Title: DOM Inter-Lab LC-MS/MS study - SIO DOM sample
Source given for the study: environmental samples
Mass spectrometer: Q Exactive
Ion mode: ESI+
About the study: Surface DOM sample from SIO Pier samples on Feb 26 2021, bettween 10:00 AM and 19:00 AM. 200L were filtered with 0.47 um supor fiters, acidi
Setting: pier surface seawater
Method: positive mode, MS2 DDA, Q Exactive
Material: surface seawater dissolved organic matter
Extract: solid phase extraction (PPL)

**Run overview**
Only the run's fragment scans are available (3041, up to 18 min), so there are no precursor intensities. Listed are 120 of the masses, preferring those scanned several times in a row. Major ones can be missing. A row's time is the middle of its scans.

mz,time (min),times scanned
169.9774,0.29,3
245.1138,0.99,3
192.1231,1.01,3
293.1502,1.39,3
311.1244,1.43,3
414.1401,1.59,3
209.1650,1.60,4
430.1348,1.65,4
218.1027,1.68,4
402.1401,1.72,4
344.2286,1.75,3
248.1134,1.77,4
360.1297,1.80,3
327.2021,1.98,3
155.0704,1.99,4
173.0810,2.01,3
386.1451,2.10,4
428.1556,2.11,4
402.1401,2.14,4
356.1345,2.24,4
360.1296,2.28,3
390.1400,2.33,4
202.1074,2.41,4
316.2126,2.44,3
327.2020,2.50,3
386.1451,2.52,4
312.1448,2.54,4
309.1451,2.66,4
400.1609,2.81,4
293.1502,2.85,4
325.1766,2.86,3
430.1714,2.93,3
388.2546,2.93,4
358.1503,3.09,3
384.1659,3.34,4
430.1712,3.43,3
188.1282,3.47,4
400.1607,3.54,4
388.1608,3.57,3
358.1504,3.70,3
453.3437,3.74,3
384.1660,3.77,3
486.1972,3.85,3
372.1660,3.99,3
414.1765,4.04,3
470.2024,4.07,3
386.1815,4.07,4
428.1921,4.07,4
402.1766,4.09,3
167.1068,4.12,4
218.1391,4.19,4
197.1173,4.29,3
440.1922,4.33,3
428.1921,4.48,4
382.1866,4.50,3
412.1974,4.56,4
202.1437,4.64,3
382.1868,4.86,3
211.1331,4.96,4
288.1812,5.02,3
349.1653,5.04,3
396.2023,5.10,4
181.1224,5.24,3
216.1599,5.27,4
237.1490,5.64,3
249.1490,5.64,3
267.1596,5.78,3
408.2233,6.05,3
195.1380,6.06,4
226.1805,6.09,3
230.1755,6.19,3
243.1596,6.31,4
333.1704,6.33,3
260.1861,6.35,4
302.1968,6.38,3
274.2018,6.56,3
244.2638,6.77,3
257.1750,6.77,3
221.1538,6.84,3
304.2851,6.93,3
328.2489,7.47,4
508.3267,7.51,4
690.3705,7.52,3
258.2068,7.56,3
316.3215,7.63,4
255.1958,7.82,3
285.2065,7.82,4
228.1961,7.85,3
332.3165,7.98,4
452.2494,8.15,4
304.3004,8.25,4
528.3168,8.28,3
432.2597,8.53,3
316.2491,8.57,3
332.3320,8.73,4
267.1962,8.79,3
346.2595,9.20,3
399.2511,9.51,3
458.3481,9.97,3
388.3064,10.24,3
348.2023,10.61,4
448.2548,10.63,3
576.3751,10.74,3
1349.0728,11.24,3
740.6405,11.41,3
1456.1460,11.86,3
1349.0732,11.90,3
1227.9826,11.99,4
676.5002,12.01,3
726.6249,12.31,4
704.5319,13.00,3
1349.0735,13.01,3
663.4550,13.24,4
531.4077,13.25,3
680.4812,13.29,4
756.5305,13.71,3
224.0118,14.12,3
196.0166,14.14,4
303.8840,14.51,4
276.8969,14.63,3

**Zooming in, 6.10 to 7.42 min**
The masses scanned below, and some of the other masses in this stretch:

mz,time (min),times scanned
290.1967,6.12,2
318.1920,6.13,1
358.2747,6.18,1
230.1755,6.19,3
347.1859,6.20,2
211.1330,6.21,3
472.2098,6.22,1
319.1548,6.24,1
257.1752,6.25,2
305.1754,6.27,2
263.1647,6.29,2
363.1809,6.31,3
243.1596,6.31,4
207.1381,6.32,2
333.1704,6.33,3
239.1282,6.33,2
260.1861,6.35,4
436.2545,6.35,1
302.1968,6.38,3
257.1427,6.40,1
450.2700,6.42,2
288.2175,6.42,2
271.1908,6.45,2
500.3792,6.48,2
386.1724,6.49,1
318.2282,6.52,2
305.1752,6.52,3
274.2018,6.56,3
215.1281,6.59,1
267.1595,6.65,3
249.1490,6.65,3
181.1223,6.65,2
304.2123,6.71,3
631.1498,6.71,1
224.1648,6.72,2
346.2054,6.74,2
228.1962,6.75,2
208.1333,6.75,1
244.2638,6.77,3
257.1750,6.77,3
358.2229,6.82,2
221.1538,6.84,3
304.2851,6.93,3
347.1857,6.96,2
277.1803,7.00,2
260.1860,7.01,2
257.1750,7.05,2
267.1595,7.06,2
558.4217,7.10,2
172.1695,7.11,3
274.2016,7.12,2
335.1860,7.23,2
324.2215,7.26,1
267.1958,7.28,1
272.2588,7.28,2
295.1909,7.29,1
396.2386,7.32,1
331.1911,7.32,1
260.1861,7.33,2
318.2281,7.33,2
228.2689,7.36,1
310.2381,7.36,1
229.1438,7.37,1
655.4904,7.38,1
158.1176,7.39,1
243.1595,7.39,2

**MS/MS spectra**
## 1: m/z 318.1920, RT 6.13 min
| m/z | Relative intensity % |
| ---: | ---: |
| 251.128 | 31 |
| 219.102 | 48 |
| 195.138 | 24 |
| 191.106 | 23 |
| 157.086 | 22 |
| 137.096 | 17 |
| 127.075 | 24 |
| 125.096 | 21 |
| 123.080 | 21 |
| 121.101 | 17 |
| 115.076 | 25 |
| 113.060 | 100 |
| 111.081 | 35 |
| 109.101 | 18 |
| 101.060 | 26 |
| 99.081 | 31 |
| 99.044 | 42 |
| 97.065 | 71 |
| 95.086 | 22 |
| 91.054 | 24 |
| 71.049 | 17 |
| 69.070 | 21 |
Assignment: Tentative composition C15H28NO6+. Estimated probability 0.80.
Peaks: 251.128 = C14H19O4+; 219.102 = C13H15O3+; 195.138 = C12H19O2+; 191.106 = C12H15O2+; 157.086 = C8H13O3+; 137.096 = C9H13O+; 127.075 = C7H11O2+; 125.096 = C8H13O+; 115.076 = C6H11O2+; 113.060 = C6H9O2+; 111.081 = C7H11O+; 109.101 = C8H13+; 101.060 = C5H9O2+; 99.081 = C6H11O+; 99.044 = C5H7O2+; 97.065 = C6H9O+; 95.086 = C7H11+; 91.054 = C7H7+; 71.049 = C4H7O+; 69.070 = C5H9+

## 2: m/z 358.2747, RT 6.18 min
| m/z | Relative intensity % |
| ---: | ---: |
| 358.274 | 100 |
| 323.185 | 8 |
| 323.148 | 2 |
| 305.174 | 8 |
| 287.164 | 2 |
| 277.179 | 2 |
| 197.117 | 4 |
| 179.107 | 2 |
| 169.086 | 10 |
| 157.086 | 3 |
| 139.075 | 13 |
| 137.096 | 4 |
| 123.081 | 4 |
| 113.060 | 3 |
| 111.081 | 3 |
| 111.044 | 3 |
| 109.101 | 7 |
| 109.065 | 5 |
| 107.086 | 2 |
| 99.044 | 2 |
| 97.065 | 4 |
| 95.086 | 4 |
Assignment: Tentative composition C23H36NO2+. Estimated probability 0.72.
Peaks: 358.274 = C23H36NO2+ (precursor); 179.107 = C11H15O2+; 139.075 = C8H11O2+; 137.096 = C9H13O+; 113.060 = C6H9O2+; 111.081 = C7H11O+; 111.044 = C6H7O2+; 109.101 = C8H13+; 109.065 = C7H9O+; 107.086 = C8H11+; 99.044 = C5H7O2+; 97.065 = C6H9O+; 95.086 = C7H11+

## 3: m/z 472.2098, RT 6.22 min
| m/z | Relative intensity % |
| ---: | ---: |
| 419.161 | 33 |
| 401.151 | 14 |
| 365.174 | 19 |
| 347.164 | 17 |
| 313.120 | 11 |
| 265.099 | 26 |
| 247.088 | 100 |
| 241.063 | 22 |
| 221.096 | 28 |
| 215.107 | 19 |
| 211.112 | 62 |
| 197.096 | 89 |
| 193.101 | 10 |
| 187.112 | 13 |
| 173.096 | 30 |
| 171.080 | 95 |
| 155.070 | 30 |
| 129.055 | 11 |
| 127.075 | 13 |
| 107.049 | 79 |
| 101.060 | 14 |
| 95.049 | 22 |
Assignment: Tentative composition C23H35ClNO7+. Estimated probability 0.65.
Peaks: 419.161 = C23H28ClO5+ (2 H2O + NH3 lost); 401.151 = C23H26ClO4+; 347.164 = C20H26ClNO2+•; 313.120 = C16H22ClO4+; 265.099 = C15H18ClO2+; 247.088 = C15H16ClO+; 241.063 = C12H14ClO3+; 221.096 = C16H13O+; 215.107 = C14H15O2+; 211.112 = C15H15O+; 197.096 = C14H13O+; 193.101 = C15H13+; 187.112 = C13H15O+; 173.096 = C12H13O+; 171.080 = C12H11O+; 155.070 = C8H11O3+; 129.055 = C6H9O3+; 127.075 = C7H11O2+; 107.049 = C7H7O+; 101.060 = C5H9O2+; 95.049 = C6H7O+

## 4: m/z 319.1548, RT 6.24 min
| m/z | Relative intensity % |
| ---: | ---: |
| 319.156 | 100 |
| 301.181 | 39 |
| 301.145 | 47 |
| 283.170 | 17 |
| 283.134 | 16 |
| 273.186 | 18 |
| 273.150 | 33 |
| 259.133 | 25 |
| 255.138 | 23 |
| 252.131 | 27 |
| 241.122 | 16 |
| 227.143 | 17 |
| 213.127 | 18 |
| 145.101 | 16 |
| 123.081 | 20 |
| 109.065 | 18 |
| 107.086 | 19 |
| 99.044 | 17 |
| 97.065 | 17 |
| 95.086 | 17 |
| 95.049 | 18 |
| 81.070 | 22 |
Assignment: Likely formula C18H22O5 ([M+H]+, ion C18H23O5+). Estimated probability 0.80.
Peaks: 319.156 = C18H23O5+ (precursor); 283.134 = C18H19O3+ (2 H2O lost); 259.133 = C16H19O3+ (C2H4O2 lost); 255.138 = C17H19O2+ (CH2O2 + H2O lost); 241.122 = C16H17O2+ (C2H6O3 lost); 227.143 = C16H19O+ (C2H4O4 lost); 213.127 = C15H17O+; 145.101 = C11H13+; 109.065 = C7H9O+; 107.086 = C8H11+; 99.044 = C5H7O2+; 97.065 = C6H9O+; 95.086 = C7H11+; 95.049 = C6H7O+; 81.070 = C6H9+

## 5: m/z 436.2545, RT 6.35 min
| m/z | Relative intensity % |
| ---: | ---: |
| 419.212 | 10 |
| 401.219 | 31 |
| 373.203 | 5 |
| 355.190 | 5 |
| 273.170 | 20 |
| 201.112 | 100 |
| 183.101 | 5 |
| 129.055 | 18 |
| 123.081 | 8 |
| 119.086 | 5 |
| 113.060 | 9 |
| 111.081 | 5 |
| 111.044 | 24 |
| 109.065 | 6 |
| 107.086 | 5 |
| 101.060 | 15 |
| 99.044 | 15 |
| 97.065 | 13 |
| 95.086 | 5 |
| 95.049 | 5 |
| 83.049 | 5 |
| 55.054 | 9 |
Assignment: Tentatively (AA-BD)2 linear, O=C(O)CCCCC(=O)OCCCCOC(=O)CCCCC(=O)OCCCCO or a related isomer (C20H34O9, [M+NH4]+). Estimated probability 0.69.
Peaks: 273.170 = C14H25O5+; 201.112 = C10H17O4+; 183.101 = C10H15O3+; 129.055 = C6H9O3+; 119.086 = C9H11+; 113.060 = C6H9O2+; 111.081 = C7H11O+; 111.044 = C6H7O2+; 109.065 = C7H9O+; 107.086 = C8H11+; 101.060 = C5H9O2+; 99.044 = C5H7O2+; 97.065 = C6H9O+; 95.086 = C7H11+; 95.049 = C6H7O+; 83.049 = C5H7O+; 55.054 = C4H7+
Possible structures for C20H34O9 [M+NH4]+ (probability): (AA-BD)2 linear, O=C(O)CCCCC(=O)OCCCCOC(=O)CCCCC(=O)OCCCCO, p=0.11; O=C(O)CCCCC(=O)OCCCCOCCCCOC(=O)CCCCC(=O)O (in silico), p=0.03; something else, p=0.86

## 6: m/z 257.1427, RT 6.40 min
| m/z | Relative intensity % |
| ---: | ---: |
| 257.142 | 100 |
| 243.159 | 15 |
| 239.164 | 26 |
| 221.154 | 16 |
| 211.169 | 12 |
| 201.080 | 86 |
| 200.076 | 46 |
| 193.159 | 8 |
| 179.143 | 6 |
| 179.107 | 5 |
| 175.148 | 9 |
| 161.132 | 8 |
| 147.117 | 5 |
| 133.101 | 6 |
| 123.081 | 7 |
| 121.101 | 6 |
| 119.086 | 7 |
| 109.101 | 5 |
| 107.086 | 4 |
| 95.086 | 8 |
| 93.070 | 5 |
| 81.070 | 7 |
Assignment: Losses from the precursor: C4H8 to 201.080. By mass alone: 161.132 C12H17+, 147.117 C11H15+, 133.101 C10H13+, 119.086 C9H11+, 109.101 C8H13+, 107.086 C8H11+, 95.086 C7H11+, 93.070 C7H9+, 81.070 C6H9+.

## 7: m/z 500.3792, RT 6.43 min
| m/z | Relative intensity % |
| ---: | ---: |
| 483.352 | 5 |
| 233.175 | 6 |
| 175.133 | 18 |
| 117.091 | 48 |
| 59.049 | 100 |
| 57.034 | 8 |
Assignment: [M+NH4]+ of C24H50O9, probably PPG (8), CC(O)COC(C)COC(C)COC(C)COC(C)COC(C)COC(C)COC(C)CO. Estimated probability 0.72.
Peaks: 483.352 = C24H51O9+ (NH3 lost); 233.175 = C12H25O4+; 175.133 = C9H19O3+; 117.091 = C6H13O2+; 59.049 = C3H7O+; 57.034 = C3H5O+
Possible structures for C24H50O9 [M+NH4]+ (probability): PPG (8), CC(O)COC(C)COC(C)COC(C)COC(C)COC(C)COC(C)COC(C)CO, p=0.72; CC(O)COC(C)COC(C)COC(C)COCC(C)OCC(C)OCC(C)OCC(C)O, p=0.06; something else, p=0.22

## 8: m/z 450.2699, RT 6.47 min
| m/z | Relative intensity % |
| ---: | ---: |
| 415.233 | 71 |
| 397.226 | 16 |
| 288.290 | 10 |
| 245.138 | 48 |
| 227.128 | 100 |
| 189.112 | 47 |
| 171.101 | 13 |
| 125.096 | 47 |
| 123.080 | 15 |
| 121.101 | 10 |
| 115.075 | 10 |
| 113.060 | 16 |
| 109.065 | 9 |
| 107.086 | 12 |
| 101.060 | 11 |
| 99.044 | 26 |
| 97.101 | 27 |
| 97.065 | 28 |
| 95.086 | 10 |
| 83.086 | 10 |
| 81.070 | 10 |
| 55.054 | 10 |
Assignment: Tentative composition C21H40NO9+.
Peaks: 415.233 = C21H35O8+ (H2O + NH3 lost); 288.290 = C17H38NO2+; 245.138 = C12H21O5+; 227.128 = C12H19O4+; 189.112 = C9H17O4+; 171.101 = C9H15O3+; 125.096 = C8H13O+; 115.075 = C6H11O2+; 113.060 = C6H9O2+; 109.065 = C7H9O+; 107.086 = C8H11+; 101.060 = C5H9O2+; 99.044 = C5H7O2+; 97.101 = C7H13+; 97.065 = C6H9O+; 95.086 = C7H11+; 83.086 = C6H11+; 81.070 = C6H9+; 55.054 = C4H7+

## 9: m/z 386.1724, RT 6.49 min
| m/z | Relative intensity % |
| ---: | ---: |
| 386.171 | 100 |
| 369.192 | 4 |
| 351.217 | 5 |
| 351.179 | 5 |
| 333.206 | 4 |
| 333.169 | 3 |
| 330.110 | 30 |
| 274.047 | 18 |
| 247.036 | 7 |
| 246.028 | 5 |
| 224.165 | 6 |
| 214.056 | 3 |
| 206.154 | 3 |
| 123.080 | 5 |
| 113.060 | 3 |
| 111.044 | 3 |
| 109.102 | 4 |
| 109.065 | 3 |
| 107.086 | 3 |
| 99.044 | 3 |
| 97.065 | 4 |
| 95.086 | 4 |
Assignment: Losses from the precursor: C4H8 to 330.110. By mass alone: 113.060 C6H9O2+, 111.044 C6H7O2+, 109.102 C8H13+, 109.065 C7H9O+, 107.086 C8H11+, 99.044 C5H7O2+, 97.065 C6H9O+, 95.086 C7H11+.

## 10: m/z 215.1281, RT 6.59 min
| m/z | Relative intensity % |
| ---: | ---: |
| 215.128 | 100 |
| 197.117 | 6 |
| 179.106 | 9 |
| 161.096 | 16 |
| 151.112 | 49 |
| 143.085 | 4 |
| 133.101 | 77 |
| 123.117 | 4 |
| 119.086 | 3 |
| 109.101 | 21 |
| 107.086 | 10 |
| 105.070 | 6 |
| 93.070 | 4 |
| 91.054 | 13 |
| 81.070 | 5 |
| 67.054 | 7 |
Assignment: Ion formula C11H19O4+; adduct and structure open. Estimated probability 1.00.
Peaks: 215.128 = C11H19O4+ (precursor); 197.117 = C11H17O3+ (H2O lost); 179.106 = C11H15O2+ (2 H2O lost); 161.096 = C11H13O+ (3 H2O lost); 151.112 = C10H15O+ (CH2O2 + H2O lost); 143.085 = C11H11+; 133.101 = C10H13+; 123.117 = C9H15+ (C2H4O4 lost); 119.086 = C9H11+; 109.101 = C8H13+; 107.086 = C8H11+; 105.070 = C8H9+; 93.070 = C7H9+; 91.054 = C7H7+; 81.070 = C6H9+; 67.054 = C5H7+

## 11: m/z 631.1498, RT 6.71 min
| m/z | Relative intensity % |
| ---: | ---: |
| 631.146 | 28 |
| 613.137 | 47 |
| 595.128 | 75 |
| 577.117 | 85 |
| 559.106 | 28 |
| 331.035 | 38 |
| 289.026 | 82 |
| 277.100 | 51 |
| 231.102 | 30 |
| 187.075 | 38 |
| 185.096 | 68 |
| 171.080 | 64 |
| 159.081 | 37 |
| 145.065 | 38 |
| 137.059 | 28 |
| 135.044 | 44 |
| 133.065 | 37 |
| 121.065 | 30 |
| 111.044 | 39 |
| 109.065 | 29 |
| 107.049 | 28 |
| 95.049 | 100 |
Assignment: Ranked ion formulas (unconfirmed): C20H32N4O17P+, score 0.54. If right, neutral C20H31N4O17P, [M+H]+. Under C20H32N4O17P+: assigned ions: 613.137 C20H30N4O16P+, 595.128 C20H28N4O15P+, 577.117 C20H26N4O14P+, 231.102 C14H15O3+, 159.081 C11H11O+, 145.065 C10H9O+, 121.065 C8H9O+, 111.044 C6H7O2+, 109.065 C7H9O+, 107.049 C7H7O+, 95.049 C6H7O+. Losses from the precursor: H2O to 613.137, 2 H2O to 595.128, 3 H2O to 577.117.

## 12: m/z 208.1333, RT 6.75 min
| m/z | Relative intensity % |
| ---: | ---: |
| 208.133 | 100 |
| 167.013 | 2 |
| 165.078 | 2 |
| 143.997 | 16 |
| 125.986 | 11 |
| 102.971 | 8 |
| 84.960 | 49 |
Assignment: Tentative composition C12H18NO2+. This spectrum alone may not be enough to confirm it.

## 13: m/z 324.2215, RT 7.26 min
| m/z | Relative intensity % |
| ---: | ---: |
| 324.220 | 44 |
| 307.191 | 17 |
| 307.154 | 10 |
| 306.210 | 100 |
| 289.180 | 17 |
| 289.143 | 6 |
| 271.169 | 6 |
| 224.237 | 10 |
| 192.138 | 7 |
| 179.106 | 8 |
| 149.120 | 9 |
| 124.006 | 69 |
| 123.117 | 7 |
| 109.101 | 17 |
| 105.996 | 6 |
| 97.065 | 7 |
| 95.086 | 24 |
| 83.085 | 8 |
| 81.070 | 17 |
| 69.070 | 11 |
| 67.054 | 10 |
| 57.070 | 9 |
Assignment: Likely formula C15H33NO4S ([M+H]+, ion C15H34NO4S+). Estimated probability 0.93. Likely class: Organic sulfonic acids and derivatives.
Peaks: 324.220 = C15H34NO4S+ (precursor); 306.210 = C15H32NO3S+ (H2O lost); 224.237 = C15H30N+; 192.138 = C12H18NO+; 124.006 = C2H6NO3S+; 123.117 = C9H15+; 109.101 = C8H13+; 105.996 = C2H4NO2S+; 97.065 = C6H9O+; 95.086 = C7H11+; 83.085 = C6H11+; 81.070 = C6H9+; 69.070 = C5H9+; 67.054 = C5H7+; 57.070 = C4H9+
Possible structures for C15H33NO4S [M+H]+ (probability): CCCCCCCCCCCCC(O)C(N)CS(=O)(=O)O (in silico), p=0.13; CC(C)CCCCCCCCCC(O)C(N)CS(=O)(=O)O (in silico), p=0.03; something else, p=0.84

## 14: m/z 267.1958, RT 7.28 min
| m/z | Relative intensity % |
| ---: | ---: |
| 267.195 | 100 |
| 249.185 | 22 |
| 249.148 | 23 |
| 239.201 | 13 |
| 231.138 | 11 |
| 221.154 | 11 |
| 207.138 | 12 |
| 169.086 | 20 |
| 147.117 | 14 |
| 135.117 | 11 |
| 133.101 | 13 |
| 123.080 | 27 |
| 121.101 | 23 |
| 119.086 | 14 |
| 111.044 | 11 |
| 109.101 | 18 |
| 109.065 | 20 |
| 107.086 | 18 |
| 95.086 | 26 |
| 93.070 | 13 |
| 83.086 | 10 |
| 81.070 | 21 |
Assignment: Ion formula C16H27O3+; adduct and structure open. Estimated probability 0.97.
Peaks: 267.195 = C16H27O3+ (precursor); 249.185 = C16H25O2+ (H2O lost); 239.201 = C15H27O2+ (CO lost); 221.154 = C14H21O2+ (C2H6O lost); 207.138 = C13H19O2+ (C3H8O lost); 169.086 = C9H13O3+ (C7H14 lost); 147.117 = C11H15+; 135.117 = C10H15+; 133.101 = C10H13+; 119.086 = C9H11+; 111.044 = C6H7O2+; 109.101 = C8H13+; 109.065 = C7H9O+; 107.086 = C8H11+; 95.086 = C7H11+; 93.070 = C7H9+; 83.086 = C6H11+; 81.070 = C6H9+

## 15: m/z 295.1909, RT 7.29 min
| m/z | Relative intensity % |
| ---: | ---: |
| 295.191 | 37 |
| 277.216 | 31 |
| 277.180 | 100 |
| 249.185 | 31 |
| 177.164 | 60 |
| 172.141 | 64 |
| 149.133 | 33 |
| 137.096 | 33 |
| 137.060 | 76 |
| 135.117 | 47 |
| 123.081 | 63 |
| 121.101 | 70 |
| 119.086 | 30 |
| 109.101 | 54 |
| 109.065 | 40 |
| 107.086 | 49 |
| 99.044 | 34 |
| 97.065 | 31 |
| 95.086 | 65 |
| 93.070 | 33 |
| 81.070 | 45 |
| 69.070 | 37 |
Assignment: Ion formula C17H27O4+; adduct and structure open. Estimated probability 0.99.
Peaks: 295.191 = C17H27O4+ (precursor); 277.180 = C17H25O3+ (H2O lost); 249.185 = C16H25O2+ (CH2O2 lost); 177.164 = C13H21+; 149.133 = C11H17+; 137.096 = C9H13O+; 137.060 = C8H9O2+; 135.117 = C10H15+; 119.086 = C9H11+; 109.101 = C8H13+; 109.065 = C7H9O+; 107.086 = C8H11+; 99.044 = C5H7O2+; 97.065 = C6H9O+; 95.086 = C7H11+; 93.070 = C7H9+; 81.070 = C6H9+; 69.070 = C5H9+

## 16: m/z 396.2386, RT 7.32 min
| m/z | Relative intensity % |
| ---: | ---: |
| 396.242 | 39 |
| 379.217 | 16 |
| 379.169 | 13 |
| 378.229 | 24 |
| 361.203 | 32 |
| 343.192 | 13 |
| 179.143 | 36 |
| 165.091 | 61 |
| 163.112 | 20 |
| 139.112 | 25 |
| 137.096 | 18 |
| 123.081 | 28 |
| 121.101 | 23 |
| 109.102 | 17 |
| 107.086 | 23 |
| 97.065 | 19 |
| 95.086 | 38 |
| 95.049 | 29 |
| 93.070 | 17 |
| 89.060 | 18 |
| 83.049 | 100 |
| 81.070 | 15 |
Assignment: Ion formula C21H34NO6+; adduct and structure open. Estimated probability 1.00.
Peaks: 396.242 = C21H34NO6+ (precursor); 179.143 = C12H19O+; 165.091 = C10H13O2+; 163.112 = C11H15O+; 139.112 = C9H15O+; 137.096 = C9H13O+; 109.102 = C8H13+; 107.086 = C8H11+; 97.065 = C6H9O+; 95.086 = C7H11+; 95.049 = C6H7O+; 93.070 = C7H9+; 83.049 = C5H7O+; 81.070 = C6H9+

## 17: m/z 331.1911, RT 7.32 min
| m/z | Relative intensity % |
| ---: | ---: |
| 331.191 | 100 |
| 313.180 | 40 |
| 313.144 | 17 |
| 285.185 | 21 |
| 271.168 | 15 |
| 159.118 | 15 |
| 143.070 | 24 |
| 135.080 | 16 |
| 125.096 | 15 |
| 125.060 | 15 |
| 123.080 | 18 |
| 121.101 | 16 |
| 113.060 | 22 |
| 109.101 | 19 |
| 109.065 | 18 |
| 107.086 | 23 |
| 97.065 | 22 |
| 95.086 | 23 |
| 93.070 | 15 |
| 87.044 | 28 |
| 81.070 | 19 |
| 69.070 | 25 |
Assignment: Ion formula C20H27O4+; adduct and structure open. Estimated probability 0.99.
Peaks: 331.191 = C20H27O4+ (precursor); 313.180 = C20H25O3+ (H2O lost); 285.185 = C19H25O2+ (CH2O2 lost); 159.118 = C12H15+; 143.070 = C7H11O3+; 135.080 = C9H11O+; 125.096 = C8H13O+; 125.060 = C7H9O2+; 113.060 = C6H9O2+; 109.101 = C8H13+; 109.065 = C7H9O+; 107.086 = C8H11+; 97.065 = C6H9O+; 95.086 = C7H11+; 93.070 = C7H9+; 87.044 = C4H7O2+; 81.070 = C6H9+; 69.070 = C5H9+

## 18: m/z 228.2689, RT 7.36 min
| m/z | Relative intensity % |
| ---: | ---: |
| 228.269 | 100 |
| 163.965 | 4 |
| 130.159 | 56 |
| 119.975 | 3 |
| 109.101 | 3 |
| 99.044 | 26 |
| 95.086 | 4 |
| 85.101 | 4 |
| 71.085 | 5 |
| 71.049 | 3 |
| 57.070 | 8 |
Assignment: Ion formula C15H34N+; adduct and structure open. Estimated probability 1.00.
Peaks: 228.269 = C15H34N+ (precursor); 130.159 = C8H20N+ (C7H14 lost); 85.101 = C6H13+; 71.085 = C5H11+; 57.070 = C4H9+

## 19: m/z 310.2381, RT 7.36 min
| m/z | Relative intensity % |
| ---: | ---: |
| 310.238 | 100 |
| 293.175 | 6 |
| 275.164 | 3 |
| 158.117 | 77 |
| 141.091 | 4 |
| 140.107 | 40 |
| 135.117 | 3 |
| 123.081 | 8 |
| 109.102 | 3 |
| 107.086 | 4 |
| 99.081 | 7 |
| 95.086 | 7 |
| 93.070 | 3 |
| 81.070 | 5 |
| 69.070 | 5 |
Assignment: Ion formula C18H32NO3+; adduct and structure open. Estimated probability 0.96.
Peaks: 310.238 = C18H32NO3+ (precursor); 158.117 = C8H16NO2+; 141.091 = C8H13O2+; 140.107 = C8H14NO+; 135.117 = C10H15+; 109.102 = C8H13+; 107.086 = C8H11+; 99.081 = C6H11O+; 95.086 = C7H11+; 93.070 = C7H9+; 81.070 = C6H9+; 69.070 = C5H9+

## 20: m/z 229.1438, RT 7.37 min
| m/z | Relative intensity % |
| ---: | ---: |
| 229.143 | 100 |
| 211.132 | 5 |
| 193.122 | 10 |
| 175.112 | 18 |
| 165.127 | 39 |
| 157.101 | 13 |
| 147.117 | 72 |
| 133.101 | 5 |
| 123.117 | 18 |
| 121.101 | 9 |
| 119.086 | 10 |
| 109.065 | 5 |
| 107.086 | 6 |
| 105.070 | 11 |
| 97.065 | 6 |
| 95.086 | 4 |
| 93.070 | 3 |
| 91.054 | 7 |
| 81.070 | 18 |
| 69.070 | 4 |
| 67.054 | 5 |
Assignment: C12H20O4, seen as [M+H]+: FA 12:2;O2. Compound class: fatty acid.
Peaks: 229.143 = C12H21O4+ (precursor); 193.122 = C12H17O2+ (2 H2O lost); 175.112 = C12H15O+ (3 H2O lost); 165.127 = C11H17O+ (CH2O2 + H2O lost); 157.101 = C12H13+; 147.117 = C11H15+; 133.101 = C10H13+; 123.117 = C9H15+; 119.086 = C9H11+; 109.065 = C7H9O+; 107.086 = C8H11+; 105.070 = C8H9+; 97.065 = C6H9O+; 95.086 = C7H11+; 93.070 = C7H9+; 91.054 = C7H7+; 81.070 = C6H9+; 69.070 = C5H9+; 67.054 = C5H7+

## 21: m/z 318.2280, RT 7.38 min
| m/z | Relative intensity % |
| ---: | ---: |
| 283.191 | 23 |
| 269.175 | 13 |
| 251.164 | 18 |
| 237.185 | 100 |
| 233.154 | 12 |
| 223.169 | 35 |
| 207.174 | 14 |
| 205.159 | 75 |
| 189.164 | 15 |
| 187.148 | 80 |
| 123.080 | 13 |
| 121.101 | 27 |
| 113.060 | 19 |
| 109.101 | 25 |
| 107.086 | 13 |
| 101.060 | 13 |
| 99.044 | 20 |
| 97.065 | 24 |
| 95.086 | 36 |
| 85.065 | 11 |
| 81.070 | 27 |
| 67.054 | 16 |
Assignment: Ion formula C16H32NO5+; adduct and structure open. Estimated probability 1.00.
Peaks: 283.191 = C16H27O4+ (H2O + NH3 lost); 269.175 = C15H25O4+; 251.164 = C15H23O3+; 237.185 = C15H25O2+; 233.154 = C15H21O2+; 223.169 = C14H23O2+; 207.174 = C14H23O+; 205.159 = C14H21O+; 189.164 = C14H21+; 187.148 = C14H19+; 113.060 = C6H9O2+; 109.101 = C8H13+; 107.086 = C8H11+; 101.060 = C5H9O2+; 99.044 = C5H7O2+; 97.065 = C6H9O+; 95.086 = C7H11+; 85.065 = C5H9O+; 81.070 = C6H9+; 67.054 = C5H7+

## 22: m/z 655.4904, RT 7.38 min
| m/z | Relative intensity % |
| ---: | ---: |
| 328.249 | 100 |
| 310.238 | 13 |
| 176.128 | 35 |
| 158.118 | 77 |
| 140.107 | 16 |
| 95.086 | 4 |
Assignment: Ion formula C36H67N2O8+; adduct and structure open. Estimated probability 0.99.
Peaks: 328.249 = C18H34NO4+; 310.238 = C18H32NO3+; 176.128 = C8H18NO3+; 158.118 = C8H16NO2+; 140.107 = C8H14NO+; 95.086 = C7H11+

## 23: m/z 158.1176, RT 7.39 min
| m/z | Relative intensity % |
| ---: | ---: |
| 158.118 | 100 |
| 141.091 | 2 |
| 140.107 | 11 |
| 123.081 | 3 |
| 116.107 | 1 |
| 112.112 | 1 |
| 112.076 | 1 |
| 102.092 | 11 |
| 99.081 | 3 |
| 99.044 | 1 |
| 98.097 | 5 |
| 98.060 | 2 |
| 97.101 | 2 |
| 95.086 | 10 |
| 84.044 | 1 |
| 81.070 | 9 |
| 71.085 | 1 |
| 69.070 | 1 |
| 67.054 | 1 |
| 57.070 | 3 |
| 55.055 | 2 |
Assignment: Ion formula C8H16NO2+; adduct and structure open. Estimated probability 1.00.
Peaks: 158.118 = C8H16NO2+ (precursor); 141.091 = C8H13O2+ (NH3 lost); 140.107 = C8H14NO+ (H2O lost); 116.107 = C6H14NO+ (C2H2O lost); 112.112 = C7H14N+ (CH2O2 lost); 112.076 = C6H10NO+ (C2H6O lost); 102.092 = C5H12NO+ (C3H4O lost); 99.081 = C6H11O+ (C2H5NO lost); 99.044 = C5H7O2+ (C3H9N lost); 98.097 = C6H12N+ (C2H4O2 lost); 98.060 = C5H8NO+ (C3H8O lost); 97.101 = C7H13+ (CH3NO2 lost); 95.086 = C7H11+ (CH5NO2 lost); 84.044 = C4H6NO+ (C4H10O lost); 81.070 = C6H9+ (C2H7NO2 lost); 71.085 = C5H11+ (C3H5NO2 lost); 69.070 = C5H9+ (C3H7NO2 lost); 67.054 = C5H7+ (C3H9NO2 lost); 57.070 = C4H9+; 55.055 = C4H7+

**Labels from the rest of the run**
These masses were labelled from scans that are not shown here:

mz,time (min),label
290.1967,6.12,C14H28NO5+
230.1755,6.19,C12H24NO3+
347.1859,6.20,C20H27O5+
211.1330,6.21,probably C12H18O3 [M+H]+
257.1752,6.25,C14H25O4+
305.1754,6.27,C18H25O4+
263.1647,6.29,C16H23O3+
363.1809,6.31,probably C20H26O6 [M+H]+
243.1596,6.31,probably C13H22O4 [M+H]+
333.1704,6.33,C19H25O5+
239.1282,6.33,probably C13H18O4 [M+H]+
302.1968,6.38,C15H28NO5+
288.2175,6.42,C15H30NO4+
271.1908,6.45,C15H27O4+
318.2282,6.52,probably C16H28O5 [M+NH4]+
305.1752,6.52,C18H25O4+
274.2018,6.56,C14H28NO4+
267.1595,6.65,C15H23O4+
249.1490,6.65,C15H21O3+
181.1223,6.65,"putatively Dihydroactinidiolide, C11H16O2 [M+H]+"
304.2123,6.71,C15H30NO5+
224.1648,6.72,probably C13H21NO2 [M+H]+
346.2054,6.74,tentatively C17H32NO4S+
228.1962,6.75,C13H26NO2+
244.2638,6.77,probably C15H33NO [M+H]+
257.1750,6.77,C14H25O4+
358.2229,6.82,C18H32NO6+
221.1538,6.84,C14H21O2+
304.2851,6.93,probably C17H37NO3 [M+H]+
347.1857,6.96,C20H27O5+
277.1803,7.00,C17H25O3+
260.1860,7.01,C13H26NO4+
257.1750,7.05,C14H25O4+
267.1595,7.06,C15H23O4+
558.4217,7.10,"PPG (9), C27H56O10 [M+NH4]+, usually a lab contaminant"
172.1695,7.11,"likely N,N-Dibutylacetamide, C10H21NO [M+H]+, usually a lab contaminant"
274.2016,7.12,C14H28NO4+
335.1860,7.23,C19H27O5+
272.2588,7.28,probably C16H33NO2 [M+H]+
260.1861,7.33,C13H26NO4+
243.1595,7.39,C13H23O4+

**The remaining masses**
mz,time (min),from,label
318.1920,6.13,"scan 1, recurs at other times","tentatively C15H28NO6+ (perhaps background, or a peak's tail)"
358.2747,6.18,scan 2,tentatively C23H36NO2+
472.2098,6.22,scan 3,tentatively C23H35ClNO7+
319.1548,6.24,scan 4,probably C18H22O5 [M+H]+
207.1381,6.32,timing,probably [M+H-2H2O]+ of the molecule that gives 243.1596 (C13H22O4)
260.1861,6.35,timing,probably [M+NH4]+ of the molecule that gives 243.1596 (C13H22O4)
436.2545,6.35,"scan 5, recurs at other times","tentatively (AA-BD)2 linear or an isomer, C20H34O9 [M+NH4]+, usually a lab contaminant (perhaps background, or a peak's tail)"
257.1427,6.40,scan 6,unknown
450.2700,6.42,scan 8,tentatively C21H40NO9+
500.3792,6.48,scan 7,"likely PPG (8), C24H50O9 [M+NH4]+, usually a lab contaminant"
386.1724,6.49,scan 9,unknown
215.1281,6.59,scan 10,C11H19O4+
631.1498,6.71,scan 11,unknown
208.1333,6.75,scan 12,tentatively C12H18NO2+
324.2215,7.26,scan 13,probably C15H33NO4S [M+H]+
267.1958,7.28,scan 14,C16H27O3+
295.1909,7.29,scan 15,C17H27O4+
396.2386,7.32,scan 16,C21H34NO6+
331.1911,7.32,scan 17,C20H27O4+
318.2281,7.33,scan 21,C16H32NO5+
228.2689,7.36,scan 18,C15H34N+
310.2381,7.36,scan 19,C18H32NO3+
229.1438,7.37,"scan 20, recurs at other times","putatively FA 12:2;O2, C12H20O4 [M+H]+ (perhaps background, or a peak's tail)"
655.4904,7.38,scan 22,C36H67N2O8+
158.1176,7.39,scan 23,C8H16NO2+

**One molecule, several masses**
- At 6.31 min, 3 masses probably come from one molecule, C13H22O4: 243.1596 [M+H]+, 260.1861 [M+NH4]+ and 207.1381 [M+H-2H2O]+.